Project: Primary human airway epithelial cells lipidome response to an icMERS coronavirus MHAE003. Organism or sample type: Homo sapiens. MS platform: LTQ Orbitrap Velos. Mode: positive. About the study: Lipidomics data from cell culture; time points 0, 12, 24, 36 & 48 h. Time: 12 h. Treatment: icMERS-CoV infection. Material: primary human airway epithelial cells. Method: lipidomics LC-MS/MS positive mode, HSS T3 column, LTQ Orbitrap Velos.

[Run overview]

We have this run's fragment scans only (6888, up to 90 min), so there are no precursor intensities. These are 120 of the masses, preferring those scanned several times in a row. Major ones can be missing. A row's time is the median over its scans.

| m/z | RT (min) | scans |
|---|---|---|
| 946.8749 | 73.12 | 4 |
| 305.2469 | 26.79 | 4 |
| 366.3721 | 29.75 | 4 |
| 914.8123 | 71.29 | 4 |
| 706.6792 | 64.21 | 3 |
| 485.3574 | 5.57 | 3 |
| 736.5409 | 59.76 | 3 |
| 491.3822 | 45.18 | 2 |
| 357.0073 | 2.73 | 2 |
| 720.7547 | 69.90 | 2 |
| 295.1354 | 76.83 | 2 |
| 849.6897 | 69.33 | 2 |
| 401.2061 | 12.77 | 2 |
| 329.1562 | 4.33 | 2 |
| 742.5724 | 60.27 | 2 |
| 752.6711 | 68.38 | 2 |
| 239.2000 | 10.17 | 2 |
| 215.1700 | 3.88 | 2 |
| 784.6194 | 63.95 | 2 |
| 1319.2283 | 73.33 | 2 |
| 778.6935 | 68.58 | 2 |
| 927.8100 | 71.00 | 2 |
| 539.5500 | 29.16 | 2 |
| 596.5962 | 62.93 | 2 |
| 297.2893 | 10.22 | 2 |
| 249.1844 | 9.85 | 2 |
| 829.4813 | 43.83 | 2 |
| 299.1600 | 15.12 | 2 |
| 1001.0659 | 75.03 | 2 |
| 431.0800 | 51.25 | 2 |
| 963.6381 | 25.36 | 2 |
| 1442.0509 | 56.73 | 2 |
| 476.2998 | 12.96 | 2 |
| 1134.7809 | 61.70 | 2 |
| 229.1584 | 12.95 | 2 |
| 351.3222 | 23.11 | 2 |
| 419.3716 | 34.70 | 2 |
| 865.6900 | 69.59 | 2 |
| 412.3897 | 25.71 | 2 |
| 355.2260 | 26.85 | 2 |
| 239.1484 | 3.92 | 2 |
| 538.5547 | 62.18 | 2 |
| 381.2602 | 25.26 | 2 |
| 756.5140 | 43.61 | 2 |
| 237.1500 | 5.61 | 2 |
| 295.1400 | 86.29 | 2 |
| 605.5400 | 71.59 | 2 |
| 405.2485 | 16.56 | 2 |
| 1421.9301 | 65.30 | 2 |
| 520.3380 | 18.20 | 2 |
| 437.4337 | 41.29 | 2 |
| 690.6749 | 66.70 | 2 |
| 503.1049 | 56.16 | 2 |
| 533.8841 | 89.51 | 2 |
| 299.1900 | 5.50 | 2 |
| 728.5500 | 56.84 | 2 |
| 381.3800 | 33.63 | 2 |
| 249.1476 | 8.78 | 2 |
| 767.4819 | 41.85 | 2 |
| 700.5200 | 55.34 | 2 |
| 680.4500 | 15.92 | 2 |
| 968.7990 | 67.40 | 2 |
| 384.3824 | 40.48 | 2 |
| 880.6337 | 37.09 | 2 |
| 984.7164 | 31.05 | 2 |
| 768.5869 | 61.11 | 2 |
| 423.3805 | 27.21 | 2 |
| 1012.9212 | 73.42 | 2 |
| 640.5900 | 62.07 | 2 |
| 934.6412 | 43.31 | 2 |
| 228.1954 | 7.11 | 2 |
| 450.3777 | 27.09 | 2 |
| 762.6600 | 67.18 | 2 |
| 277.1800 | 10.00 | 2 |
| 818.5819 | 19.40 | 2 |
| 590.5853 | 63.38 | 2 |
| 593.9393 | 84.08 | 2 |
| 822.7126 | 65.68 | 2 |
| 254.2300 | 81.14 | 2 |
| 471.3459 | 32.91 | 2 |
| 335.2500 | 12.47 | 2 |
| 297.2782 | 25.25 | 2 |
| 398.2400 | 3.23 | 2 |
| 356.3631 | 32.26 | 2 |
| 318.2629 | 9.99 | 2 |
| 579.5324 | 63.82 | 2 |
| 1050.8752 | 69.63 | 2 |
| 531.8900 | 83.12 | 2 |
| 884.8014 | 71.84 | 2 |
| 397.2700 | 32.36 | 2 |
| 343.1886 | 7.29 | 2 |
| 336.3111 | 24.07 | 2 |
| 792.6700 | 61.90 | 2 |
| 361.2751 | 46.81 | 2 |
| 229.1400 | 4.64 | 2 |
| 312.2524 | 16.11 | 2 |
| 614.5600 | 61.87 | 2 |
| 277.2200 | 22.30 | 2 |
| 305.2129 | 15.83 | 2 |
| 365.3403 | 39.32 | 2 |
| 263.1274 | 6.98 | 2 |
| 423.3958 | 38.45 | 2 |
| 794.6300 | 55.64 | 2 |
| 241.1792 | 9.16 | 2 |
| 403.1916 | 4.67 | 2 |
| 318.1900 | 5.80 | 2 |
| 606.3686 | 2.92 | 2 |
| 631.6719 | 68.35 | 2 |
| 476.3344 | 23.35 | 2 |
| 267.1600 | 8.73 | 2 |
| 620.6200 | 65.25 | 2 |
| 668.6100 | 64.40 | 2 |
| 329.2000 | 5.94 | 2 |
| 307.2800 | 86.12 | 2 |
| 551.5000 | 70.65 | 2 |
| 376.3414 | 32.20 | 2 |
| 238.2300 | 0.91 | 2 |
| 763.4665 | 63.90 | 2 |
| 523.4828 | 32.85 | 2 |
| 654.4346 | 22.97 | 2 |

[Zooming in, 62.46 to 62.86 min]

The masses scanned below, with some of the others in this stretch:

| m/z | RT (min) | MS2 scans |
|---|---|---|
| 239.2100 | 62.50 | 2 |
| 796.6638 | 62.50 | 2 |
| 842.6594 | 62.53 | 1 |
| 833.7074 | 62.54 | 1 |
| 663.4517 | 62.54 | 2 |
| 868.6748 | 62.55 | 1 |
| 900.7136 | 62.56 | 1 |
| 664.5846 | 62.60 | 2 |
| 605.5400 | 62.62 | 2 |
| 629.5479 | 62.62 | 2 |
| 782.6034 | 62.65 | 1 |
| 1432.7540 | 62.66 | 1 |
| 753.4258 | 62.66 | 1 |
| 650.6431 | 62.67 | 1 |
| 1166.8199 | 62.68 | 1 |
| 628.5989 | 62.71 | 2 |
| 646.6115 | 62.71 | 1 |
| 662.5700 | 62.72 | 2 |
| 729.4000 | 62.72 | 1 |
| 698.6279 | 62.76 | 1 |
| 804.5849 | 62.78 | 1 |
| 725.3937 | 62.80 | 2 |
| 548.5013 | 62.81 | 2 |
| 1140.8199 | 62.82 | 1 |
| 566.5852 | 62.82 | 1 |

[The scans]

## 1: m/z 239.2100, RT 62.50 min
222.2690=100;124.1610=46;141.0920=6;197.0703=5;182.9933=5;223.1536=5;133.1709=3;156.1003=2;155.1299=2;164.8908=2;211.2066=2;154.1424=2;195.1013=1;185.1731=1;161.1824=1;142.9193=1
The ion is C14H27N2O+. This scan alone may not settle the call. Much of the strong signal is not assigned to this ion.

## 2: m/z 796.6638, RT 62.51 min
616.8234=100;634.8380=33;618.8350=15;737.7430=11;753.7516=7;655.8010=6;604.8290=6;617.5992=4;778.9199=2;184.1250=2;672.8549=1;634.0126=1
The ion is C47H90NO8+. This scan alone may not settle the call. Much of the strong signal is not assigned to this ion.

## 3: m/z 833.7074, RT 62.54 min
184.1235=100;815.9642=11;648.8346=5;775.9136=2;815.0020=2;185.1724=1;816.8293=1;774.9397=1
C47H98N2O7P+; most likely C47H97N2O7P as [M+H]+. No structure assigned. This scan alone may not settle the call. Estimated probability 0.83.

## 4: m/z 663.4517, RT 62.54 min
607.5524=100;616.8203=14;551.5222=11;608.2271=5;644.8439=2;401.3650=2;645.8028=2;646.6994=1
The ion is C42H64O4P+. This scan alone may not settle the call. Much of the strong signal is not assigned to this ion.

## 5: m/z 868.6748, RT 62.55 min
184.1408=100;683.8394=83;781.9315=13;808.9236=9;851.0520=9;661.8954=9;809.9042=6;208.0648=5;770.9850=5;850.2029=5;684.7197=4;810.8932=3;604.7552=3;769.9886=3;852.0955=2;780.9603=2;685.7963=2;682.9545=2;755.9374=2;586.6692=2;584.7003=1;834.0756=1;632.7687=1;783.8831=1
Tentative composition C50H95NO8P+. This scan alone may not settle the call. Much of the strong signal is not assigned to this ion.

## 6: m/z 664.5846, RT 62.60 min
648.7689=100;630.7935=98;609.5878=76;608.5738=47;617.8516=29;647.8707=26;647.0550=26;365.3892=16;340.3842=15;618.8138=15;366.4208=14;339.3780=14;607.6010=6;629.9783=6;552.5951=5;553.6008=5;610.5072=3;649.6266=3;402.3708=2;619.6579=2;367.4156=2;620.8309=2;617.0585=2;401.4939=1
Tentative composition C41H78NO5+. This scan alone may not settle the call.

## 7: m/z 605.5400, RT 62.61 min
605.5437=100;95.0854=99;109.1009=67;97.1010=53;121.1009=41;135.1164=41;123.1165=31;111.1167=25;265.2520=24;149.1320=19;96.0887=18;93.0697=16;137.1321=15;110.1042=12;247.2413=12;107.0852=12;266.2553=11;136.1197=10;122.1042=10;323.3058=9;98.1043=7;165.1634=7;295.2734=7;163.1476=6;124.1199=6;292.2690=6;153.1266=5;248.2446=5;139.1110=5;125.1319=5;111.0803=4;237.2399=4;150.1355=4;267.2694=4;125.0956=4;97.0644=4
Ranked ion formulas (unconfirmed): C39H74O2P+, score 0.81. The first would be C39H73O2P as [M+H]+. Low-mass fragments fit 165.1634 C12H21+, 163.1476 C12H19+, 149.1320 C11H17+, 137.1321 C10H17+, 135.1164 C10H15+, 123.1165 C9H15+, 121.1009 C9H13+, 111.1167 C8H15+, 109.1009 C8H13+, 107.0852 C8H11+, 97.1010 C7H13+, 95.0854 C7H11+, 93.0697 C7H9+.

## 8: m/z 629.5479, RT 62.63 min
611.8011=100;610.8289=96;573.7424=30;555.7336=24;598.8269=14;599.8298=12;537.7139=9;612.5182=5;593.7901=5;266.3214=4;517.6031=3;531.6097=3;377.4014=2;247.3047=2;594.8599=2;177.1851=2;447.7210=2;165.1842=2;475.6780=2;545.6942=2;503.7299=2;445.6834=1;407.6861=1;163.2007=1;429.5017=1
Reads as inorganic or metal-containing ion. This scan alone may not settle the call. Estimated probability 0.78.

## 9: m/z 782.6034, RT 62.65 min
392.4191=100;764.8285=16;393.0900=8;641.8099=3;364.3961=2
Tentative composition C45H85NO7P+. Much of the strong signal is not assigned to this ion.

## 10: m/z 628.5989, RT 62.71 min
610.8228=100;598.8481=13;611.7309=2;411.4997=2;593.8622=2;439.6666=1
The ion is C42H78NO2+. This scan alone may not settle the call. Much of the strong signal is not assigned to this ion.

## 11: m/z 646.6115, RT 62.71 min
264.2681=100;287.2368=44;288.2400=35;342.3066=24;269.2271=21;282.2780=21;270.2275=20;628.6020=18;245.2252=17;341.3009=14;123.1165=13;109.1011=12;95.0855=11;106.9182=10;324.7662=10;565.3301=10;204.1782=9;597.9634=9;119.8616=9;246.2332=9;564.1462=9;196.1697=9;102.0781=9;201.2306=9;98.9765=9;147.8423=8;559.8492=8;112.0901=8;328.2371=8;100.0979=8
Cer 18:1;O2/24:2, C42H79NO3, [M+H]+; ceramide by its class-specific fragments. Double-bond positions are not determined.
Peak formulas, by exact mass:
95.0855 = C7H11+
109.1011 = C8H13+
123.1165 = C9H15+
196.1697 = C12H22NO+
245.2252 = C18H29+
264.2681 = C18H34N+
269.2271 = C20H29+
282.2780 = C18H36NO+
287.2368 = C20H31O+
628.6020 = C42H78NO2+

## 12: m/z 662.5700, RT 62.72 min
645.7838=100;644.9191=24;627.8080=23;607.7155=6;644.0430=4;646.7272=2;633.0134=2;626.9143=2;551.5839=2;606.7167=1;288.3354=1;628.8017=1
Reads as inorganic or metal-containing ion. Estimated probability 0.80.

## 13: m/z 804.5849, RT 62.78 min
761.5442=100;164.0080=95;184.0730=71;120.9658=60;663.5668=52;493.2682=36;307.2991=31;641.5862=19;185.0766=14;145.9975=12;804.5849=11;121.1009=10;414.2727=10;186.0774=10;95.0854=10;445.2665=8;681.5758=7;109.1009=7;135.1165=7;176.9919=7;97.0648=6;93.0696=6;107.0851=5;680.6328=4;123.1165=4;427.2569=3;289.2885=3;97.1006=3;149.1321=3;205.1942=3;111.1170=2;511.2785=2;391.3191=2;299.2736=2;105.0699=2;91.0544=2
Tentative composition C45H84NNaO7P+. Estimated probability 0.74. Likely class: Glycerophospholipids.
Peak formulas, by exact mass:
93.0696 = C7H9+
95.0854 = C7H11+
97.0648 = C6H9O+
107.0851 = C8H11+
109.1009 = C8H13+
121.1009 = C9H13+
135.1165 = C10H15+
145.9975 = C2H6NNaO3P+
164.0080 = C2H8NNaO4P+
176.9919 = C3H7NaO5P+
307.2991 = C21H39O+
414.2727 = C20H42NNaO4P+
445.2665 = C21H43NaO6P+
493.2682 = C25H43NaO6P+
663.5668 = C43H76NaO3+
761.5442 = C43H79NaO7P+
804.5849 = C45H84NNaO7P+ precursor

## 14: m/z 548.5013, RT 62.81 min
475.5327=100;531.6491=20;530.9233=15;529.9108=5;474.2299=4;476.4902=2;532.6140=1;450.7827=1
Reads as inorganic or metal-containing ion. Estimated probability 0.80.

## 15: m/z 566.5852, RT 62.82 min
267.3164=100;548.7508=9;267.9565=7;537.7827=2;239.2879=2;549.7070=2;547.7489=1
Tentative composition C37H76NO2+. Much of the strong signal is not assigned to this ion.

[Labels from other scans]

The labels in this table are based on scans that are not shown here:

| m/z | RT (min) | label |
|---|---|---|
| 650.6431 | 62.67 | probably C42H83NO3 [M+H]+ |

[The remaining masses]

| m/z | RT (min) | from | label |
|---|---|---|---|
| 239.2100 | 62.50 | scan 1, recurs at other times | probably C14H27N2O+ (the spectrum may be mixed) (perhaps background, or a peak's tail) |
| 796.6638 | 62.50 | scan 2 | probably C47H90NO8+ (the spectrum may be mixed) |
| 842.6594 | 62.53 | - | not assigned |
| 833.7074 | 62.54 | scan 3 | probably C47H97N2O7P [M+H]+ |
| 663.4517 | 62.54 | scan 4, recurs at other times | probably C42H64O4P+ (the spectrum may be mixed) (perhaps background, or a peak's tail) |
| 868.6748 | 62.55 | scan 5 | tentatively C50H95NO8P+ (the spectrum may be mixed) |
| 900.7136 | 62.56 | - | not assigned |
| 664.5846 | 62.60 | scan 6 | tentatively C41H78NO5+ |
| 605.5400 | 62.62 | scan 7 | not assigned |
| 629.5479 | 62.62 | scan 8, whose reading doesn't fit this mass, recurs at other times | not assigned (perhaps background, or a peak's tail) |
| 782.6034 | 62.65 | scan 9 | tentatively C45H85NO7P+ (the spectrum may be mixed) |
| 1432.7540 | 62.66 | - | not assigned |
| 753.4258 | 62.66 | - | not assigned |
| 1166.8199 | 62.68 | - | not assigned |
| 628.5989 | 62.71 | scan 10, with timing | probably [M+H-H2O]+ of the molecule that gives 646.6115 (Cer 18:1;O2/24:2) |
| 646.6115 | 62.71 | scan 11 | Cer 18:1;O2/24:2, C42H79NO3 [M+H]+ |
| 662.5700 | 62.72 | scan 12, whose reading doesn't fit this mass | not assigned |
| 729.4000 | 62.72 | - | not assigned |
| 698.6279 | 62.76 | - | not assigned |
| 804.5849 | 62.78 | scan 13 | tentatively C45H84NNaO7P+ |
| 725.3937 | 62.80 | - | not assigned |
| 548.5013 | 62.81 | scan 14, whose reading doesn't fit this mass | not assigned |
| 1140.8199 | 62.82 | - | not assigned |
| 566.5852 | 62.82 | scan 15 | tentatively C37H76NO2+ (the spectrum may be mixed) |

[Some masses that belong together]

- At 62.71 min, 2 masses probably come from one molecule, Cer 18:1;O2/24:2 (C42H79NO3): 646.6115 [M+H]+ and 628.5989 [M+H-H2O]+.